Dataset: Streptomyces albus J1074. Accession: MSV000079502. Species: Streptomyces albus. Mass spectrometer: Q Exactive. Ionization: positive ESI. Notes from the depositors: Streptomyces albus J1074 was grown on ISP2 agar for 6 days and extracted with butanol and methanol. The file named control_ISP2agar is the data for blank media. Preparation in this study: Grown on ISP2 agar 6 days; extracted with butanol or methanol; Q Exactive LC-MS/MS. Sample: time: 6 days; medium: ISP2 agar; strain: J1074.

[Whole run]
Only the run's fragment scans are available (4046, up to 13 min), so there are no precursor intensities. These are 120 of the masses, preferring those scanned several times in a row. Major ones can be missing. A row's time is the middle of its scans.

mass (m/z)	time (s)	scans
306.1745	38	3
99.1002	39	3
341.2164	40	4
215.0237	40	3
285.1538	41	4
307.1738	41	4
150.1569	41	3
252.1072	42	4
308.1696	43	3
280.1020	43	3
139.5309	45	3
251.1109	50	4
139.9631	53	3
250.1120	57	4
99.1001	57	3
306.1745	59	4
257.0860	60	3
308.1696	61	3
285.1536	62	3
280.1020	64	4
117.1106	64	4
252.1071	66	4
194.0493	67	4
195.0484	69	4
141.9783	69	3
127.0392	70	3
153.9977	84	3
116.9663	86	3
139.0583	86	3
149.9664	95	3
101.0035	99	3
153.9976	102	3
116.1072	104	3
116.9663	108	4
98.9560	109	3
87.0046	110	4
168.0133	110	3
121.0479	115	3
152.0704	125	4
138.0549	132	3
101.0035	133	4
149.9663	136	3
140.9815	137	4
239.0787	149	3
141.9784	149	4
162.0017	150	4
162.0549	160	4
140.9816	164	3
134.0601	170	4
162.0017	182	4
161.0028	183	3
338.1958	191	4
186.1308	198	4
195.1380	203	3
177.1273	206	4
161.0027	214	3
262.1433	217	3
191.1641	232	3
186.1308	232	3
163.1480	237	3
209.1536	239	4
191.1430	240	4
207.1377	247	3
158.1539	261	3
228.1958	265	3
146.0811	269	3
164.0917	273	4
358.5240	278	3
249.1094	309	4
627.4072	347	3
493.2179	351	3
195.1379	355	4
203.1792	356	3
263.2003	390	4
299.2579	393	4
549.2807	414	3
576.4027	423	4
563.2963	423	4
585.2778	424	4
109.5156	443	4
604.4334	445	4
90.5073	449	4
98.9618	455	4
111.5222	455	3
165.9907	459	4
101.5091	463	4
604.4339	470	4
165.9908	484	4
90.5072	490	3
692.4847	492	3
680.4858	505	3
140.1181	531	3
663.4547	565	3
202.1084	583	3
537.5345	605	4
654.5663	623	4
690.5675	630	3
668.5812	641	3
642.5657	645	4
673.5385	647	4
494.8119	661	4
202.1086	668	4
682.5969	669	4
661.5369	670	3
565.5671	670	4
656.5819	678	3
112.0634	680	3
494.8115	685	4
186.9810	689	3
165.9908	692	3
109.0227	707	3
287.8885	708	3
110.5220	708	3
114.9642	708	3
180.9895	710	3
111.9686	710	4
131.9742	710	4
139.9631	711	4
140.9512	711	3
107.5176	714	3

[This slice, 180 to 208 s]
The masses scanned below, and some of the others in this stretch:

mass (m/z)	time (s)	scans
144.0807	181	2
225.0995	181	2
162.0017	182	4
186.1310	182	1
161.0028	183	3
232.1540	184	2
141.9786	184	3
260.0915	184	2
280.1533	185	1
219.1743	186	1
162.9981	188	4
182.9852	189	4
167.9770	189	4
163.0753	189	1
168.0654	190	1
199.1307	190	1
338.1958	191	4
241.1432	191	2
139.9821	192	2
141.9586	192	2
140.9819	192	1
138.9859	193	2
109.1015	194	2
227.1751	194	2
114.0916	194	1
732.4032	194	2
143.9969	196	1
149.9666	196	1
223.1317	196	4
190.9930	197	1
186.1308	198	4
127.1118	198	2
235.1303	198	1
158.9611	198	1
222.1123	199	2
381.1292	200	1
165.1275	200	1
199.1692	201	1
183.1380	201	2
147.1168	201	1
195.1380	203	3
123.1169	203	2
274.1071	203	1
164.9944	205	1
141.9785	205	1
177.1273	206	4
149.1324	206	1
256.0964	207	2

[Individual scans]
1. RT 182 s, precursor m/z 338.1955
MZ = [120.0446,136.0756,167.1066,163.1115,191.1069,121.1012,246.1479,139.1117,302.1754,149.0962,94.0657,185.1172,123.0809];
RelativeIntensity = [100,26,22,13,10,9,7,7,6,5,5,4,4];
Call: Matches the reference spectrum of 9-(4-Aminophenyl)-3,7-dihydroxy-2,4,6-trimethyl-9-oxo-nonanoic acid. Formula C18H27NO5, ion [M+H]+, structure CC(CC(C)C(O)C(C)C(=O)O)C(O)CC(=O)c1ccc(N)cc1. (Organic oxygen compounds > Organooxygen compounds).
Annotated peaks:
302.1754 C18H24NO3+ (loss of 2 H2O)
191.1069 C12H15O2+
185.1172 C10H17O3+
167.1066 C10H15O2+
163.1115 C11H15O+
149.0962 C10H13O+
139.1117 C9H15O+
136.0756 C8H10NO+ from *CC(=O)c1ccc(N)cc1
123.0809 C8H11O+
121.1012 C9H13+
120.0446 C7H6NO+ from *C(=O)c1ccc(N)cc1
94.0657 C6H8N+ from *c1ccc(N)cc1

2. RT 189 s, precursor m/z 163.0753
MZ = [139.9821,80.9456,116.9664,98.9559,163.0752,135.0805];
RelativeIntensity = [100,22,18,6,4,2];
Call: Ion formula probably C10H11O2+. The call may need more than this one scan. Some main peaks are unassigned, so the spectrum may be mixed.

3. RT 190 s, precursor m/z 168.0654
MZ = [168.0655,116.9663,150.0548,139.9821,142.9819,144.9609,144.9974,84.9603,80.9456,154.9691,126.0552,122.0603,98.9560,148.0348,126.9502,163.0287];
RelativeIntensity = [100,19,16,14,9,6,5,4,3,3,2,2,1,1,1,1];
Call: Ion formula probably C8H10NO3+. The call may need more than this one scan.

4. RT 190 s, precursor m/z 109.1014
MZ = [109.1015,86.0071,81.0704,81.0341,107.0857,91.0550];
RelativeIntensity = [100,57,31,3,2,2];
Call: Ion formula probably C8H13+. Possibly formed in the source.

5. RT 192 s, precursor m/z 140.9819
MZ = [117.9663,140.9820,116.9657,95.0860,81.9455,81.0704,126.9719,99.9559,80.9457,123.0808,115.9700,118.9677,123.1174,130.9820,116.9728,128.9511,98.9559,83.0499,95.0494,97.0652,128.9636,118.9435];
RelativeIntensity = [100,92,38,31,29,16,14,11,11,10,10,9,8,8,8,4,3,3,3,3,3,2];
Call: Reads as inorganic or metal-containing ion.

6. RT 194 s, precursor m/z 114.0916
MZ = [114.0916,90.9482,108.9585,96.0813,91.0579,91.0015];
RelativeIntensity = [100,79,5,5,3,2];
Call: Ion formula probably C6H12NO+. A better scan would help confirm this.

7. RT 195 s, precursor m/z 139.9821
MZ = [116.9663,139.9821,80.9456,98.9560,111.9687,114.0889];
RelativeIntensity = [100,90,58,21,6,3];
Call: Reads as inorganic or metal-containing ion.

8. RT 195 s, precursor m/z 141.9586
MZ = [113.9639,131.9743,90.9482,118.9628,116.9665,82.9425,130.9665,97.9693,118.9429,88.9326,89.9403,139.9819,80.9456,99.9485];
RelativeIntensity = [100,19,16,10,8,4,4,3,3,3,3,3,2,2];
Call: Reads as inorganic or metal-containing ion.

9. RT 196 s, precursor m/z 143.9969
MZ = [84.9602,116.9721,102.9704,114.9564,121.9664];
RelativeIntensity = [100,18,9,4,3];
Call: Reads as inorganic or metal-containing ion.

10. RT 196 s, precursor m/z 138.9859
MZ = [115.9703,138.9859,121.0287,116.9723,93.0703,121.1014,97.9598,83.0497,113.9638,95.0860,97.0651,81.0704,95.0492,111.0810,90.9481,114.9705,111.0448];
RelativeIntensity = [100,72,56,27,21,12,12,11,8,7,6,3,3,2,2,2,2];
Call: Unknown.

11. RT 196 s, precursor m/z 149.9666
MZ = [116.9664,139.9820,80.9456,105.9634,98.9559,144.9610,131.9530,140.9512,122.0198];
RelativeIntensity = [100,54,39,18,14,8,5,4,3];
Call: Reads as inorganic or metal-containing ion.

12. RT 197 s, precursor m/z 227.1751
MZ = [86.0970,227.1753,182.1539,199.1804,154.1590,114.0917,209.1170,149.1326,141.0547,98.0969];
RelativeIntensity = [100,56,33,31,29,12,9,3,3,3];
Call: Tentatively Cyclo(L-leucyl-leucyl), CC(C)CC1NC(=O)C(CC(C)C)NC1=O or a related isomer (C12H22N2O2, [M+H]+). Class: Carboxylic acids and derivatives.
Annotated peaks:
227.1753 precursor
199.1804 C11H23N2O+ (loss of CO)
182.1539 C11H20NO+ (loss of CH3NO)
154.1590 C10H20N+ (loss of C2H3NO2)
114.0917 C6H12NO+
86.0970 C5H12N+

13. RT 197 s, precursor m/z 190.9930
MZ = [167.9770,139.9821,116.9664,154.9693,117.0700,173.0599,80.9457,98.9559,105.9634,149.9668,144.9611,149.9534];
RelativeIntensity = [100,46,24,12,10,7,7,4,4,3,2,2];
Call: Reads as inorganic or metal-containing ion.

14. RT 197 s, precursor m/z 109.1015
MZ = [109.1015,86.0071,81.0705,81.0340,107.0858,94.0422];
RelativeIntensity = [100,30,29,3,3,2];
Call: Ion formula probably C8H13+.

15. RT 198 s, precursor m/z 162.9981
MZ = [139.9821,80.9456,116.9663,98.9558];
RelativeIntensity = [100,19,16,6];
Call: Reads as inorganic or metal-containing ion.

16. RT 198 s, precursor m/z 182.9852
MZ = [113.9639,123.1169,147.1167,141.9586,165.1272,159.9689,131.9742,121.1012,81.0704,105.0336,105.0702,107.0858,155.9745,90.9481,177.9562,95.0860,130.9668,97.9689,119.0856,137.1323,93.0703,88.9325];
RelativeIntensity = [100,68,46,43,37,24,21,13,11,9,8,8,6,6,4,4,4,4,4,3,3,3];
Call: Reads as inorganic or metal-containing ion. A better scan would help confirm this.

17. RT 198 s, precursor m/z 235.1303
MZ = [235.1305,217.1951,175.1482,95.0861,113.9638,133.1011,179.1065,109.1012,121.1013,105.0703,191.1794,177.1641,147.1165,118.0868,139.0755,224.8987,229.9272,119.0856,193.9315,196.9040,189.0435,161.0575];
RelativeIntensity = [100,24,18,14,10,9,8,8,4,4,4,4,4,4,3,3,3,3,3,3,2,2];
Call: Low-mass fragments fit 121.1013 C9H13+, 118.0868 C5H12NO2+, 109.1012 C8H13+, 95.0861 C7H11+.

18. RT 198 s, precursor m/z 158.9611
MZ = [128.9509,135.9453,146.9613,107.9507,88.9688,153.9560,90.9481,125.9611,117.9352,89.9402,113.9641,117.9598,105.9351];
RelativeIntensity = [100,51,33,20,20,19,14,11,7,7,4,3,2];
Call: Reads as inorganic or metal-containing ion.

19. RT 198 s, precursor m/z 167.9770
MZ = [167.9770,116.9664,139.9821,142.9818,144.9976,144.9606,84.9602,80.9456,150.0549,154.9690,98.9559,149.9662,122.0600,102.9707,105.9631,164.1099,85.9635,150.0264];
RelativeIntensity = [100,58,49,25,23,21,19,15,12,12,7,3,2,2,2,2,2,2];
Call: Reads as inorganic or metal-containing ion.

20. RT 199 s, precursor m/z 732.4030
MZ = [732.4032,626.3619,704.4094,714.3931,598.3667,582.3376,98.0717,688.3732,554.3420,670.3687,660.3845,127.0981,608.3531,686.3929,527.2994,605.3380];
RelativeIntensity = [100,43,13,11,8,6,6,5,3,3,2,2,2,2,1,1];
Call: Precursor loses H2O to 714.3931, CO to 704.4094. Candidate ion formulas, none certain: C43H51FN7O3+ 0.90. If right, neutral C43H50FN7O3, [M+H]+. Under C43H51FN7O3+: peaks explained: 714.3931 C43H49FN7O2+, 704.4094 C42H51FN7O2+, 670.3687 C41H45FN7O+, 127.0981 C5H11N4+, 98.0717 C4H8N3+.

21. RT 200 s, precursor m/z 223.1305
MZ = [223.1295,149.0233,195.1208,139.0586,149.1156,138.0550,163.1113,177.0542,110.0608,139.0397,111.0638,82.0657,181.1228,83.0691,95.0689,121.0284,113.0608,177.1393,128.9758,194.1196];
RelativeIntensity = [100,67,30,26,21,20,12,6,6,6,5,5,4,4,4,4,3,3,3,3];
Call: Unassigned.

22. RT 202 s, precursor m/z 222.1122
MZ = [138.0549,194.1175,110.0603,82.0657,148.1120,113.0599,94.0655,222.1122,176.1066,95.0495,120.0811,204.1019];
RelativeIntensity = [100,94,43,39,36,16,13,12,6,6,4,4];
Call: Ion C12H16NO3+, likely [M+H]+ of C12H15NO3; structure open.
Ranked candidates for C12H15NO3 [M+H]+:
CCC(C)C1C(=O)OCc2ccc(C=O)n21 (42%)
Cc1ccc(C=O)n1C1C(=O)OC(C)C1C (in silico) (3%)
something else (55%)
Annotated peaks:
222.1122 precursor
194.1175 C11H16NO2+ (loss of CO)
176.1066 C11H14NO+ (loss of CH2O2)
148.1120 C10H14N+ (loss of C2H2O3)
138.0549 C7H8NO2+ (loss of C5H8O)
113.0599 C6H9O2+
110.0603 C6H8NO+
95.0495 C6H7O+
94.0655 C6H8N+
82.0657 C5H8N+

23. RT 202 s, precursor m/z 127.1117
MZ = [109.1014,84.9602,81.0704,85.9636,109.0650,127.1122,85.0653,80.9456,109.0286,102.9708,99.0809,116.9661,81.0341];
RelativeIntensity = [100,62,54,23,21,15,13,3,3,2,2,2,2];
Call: The ion is C8H15O+. Class: Organooxygen compounds.
Ranked candidates for C8H14O [M+H]+:
sulcatone, CC(=O)CCC=C(C)C (21%)
5-Octen-2-one, CCC=CCCC(C)=O (7%)
5-Octenal, CCC=CCCCC=O (5%)
5-Methyl-5-hepten-2-one, CC=C(C)CCC(C)=O (4%)
something else (63%)
Annotated peaks:
127.1122 precursor
109.1014 C8H13+ (loss of H2O)
85.0653 C5H9O+ (loss of C3H6)
81.0704 C6H9+ (loss of C2H6O)

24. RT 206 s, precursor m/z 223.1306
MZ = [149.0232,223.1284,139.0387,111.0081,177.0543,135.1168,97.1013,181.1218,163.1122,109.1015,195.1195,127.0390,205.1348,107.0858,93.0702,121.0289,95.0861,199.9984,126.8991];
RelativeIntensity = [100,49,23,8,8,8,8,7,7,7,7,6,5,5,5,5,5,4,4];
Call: Low-mass fragments fit 109.1015 C8H13+, 97.1013 C7H13+.

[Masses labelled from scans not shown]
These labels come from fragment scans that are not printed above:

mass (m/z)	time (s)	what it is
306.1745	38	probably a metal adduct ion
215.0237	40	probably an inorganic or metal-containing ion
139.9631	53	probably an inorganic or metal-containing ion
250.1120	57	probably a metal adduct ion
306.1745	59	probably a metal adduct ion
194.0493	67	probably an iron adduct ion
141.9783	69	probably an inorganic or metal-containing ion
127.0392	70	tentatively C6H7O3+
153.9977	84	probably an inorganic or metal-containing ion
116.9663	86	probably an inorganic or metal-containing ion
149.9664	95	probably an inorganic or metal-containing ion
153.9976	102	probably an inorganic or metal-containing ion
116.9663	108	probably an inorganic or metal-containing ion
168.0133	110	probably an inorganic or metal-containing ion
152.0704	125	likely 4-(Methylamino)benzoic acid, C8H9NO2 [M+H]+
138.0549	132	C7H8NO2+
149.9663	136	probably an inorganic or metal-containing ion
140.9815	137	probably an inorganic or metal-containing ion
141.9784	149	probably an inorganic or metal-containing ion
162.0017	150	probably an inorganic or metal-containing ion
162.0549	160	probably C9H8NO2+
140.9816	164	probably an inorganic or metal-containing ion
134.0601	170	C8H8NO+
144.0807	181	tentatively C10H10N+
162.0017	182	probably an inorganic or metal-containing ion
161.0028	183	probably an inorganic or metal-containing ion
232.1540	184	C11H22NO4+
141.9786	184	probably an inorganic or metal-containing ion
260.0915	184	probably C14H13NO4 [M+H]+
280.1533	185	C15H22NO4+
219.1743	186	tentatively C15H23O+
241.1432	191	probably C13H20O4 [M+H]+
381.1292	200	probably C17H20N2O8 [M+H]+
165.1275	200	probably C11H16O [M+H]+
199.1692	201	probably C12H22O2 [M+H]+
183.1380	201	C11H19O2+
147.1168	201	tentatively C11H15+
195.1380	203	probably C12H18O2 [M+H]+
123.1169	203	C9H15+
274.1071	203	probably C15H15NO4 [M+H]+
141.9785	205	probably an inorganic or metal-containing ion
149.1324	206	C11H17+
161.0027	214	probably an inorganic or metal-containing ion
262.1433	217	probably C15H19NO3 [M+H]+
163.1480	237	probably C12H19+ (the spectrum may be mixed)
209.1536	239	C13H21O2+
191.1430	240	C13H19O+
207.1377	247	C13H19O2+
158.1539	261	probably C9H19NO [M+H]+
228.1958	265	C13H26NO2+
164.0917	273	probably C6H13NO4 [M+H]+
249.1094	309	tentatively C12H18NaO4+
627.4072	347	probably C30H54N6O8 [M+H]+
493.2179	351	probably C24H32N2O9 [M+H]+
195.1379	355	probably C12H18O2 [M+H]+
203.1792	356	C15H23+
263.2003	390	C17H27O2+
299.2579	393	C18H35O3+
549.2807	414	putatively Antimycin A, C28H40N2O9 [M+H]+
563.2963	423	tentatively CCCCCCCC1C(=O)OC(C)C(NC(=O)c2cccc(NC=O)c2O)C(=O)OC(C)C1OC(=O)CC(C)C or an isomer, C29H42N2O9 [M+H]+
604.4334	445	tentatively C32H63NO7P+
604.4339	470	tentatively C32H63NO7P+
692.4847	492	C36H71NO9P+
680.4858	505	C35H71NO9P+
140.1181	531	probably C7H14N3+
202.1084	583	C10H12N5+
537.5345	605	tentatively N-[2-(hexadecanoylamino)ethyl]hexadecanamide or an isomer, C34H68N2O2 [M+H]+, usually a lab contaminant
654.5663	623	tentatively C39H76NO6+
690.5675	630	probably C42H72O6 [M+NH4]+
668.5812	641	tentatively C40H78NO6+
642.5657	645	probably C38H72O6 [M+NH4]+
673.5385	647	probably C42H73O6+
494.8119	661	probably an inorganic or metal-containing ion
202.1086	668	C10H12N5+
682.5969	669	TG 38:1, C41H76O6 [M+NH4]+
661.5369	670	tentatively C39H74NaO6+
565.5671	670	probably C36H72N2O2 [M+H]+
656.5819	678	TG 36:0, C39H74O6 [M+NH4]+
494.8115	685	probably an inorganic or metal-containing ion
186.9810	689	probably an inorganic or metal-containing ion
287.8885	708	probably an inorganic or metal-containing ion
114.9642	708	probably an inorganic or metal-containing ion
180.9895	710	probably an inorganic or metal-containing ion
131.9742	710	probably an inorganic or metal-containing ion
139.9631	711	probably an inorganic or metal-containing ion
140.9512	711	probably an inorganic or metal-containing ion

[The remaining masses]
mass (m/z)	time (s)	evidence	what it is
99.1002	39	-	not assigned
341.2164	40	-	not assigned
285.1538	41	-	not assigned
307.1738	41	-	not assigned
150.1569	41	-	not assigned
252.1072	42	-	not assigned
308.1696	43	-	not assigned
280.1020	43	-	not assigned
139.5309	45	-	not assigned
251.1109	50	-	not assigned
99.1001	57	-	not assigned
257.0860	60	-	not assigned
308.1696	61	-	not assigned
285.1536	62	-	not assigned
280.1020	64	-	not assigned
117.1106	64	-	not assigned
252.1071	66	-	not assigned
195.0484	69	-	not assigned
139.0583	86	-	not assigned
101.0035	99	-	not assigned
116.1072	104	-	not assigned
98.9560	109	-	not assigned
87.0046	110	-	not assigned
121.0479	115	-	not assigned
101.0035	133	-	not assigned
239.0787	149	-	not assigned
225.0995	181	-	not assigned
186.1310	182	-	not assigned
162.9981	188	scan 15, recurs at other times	probably an inorganic or metal-containing ion (perhaps background, or a peak's tail)
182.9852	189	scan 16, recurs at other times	probably an inorganic or metal-containing ion (perhaps background, or a peak's tail)
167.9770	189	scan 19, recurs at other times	probably an inorganic or metal-containing ion (perhaps background, or a peak's tail)
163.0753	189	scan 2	tentatively C10H11O2+ (the spectrum may be mixed)
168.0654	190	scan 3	tentatively C8H10NO3+
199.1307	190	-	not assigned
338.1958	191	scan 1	putatively 9-(4-Aminophenyl)-3,7-dihydroxy-2,4,6-trimethyl-9-oxo-nonanoic acid, C18H27NO5 [M+H]+
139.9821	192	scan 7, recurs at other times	probably an inorganic or metal-containing ion (perhaps background, or a peak's tail)
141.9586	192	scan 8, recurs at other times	probably an inorganic or metal-containing ion (perhaps background, or a peak's tail)
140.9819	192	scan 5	probably an inorganic or metal-containing ion
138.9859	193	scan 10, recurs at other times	not assigned (perhaps background, or a peak's tail)
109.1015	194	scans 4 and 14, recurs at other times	tentatively C8H13+ (perhaps background, or a peak's tail)
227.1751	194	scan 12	tentatively Cyclo(L-leucyl-leucyl) or an isomer, C12H22N2O2 [M+H]+
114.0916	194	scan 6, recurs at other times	tentatively C6H12NO+ (perhaps background, or a peak's tail)
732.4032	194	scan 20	not assigned
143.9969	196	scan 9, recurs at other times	probably an inorganic or metal-containing ion (perhaps background, or a peak's tail)
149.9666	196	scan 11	probably an inorganic or metal-containing ion
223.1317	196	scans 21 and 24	not assigned
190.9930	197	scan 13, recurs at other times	probably an inorganic or metal-containing ion (perhaps background, or a peak's tail)
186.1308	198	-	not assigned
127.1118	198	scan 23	C8H15O+
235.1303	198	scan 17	not assigned
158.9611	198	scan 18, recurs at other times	probably an inorganic or metal-containing ion (perhaps background, or a peak's tail)
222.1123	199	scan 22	probably C12H15NO3 [M+H]+
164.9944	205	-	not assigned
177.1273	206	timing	probably [M+H-H2O]+ of the molecule that gives 195.1380 (C12H18O2)
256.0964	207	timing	probably [M+H-H2O]+ of the molecule that gives 274.1071 (C15H15NO4)
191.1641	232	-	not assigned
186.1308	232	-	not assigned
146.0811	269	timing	probably [M+H-H2O]+ of the molecule that gives 164.0917 (C6H13NO4)
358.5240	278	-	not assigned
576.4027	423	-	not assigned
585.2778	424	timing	probably [M+Na]+ of the molecule that gives 563.2963 (C29H42N2O9)
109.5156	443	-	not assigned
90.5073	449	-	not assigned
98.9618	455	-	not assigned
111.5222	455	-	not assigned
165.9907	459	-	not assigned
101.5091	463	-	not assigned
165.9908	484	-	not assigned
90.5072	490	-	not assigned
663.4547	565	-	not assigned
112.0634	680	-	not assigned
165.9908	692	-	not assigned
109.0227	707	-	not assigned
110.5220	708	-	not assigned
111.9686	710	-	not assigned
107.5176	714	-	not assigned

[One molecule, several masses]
- At 203 s, 2 masses probably come from one molecule, C12H18O2: 195.1380 [M+H]+ and 177.1273 [M+H-H2O]+.
- At 203 s, 2 masses probably come from one molecule, C15H15NO4: 274.1071 [M+H]+ and 256.0964 [M+H-H2O]+.
- At 273 s, 2 masses probably come from one molecule, C6H13NO4: 164.0917 [M+H]+ and 146.0811 [M+H-H2O]+.
- At 423 s, 2 masses probably come from one molecule, tentatively CCCCCCCC1C(=O)OC(C)C(NC(=O)c2cccc(NC=O)c2O)C(=O)OC(C)C1OC(=O)CC(C)C or an isomer (C29H42N2O9): 563.2963 [M+H]+ and 585.2778 [M+Na]+.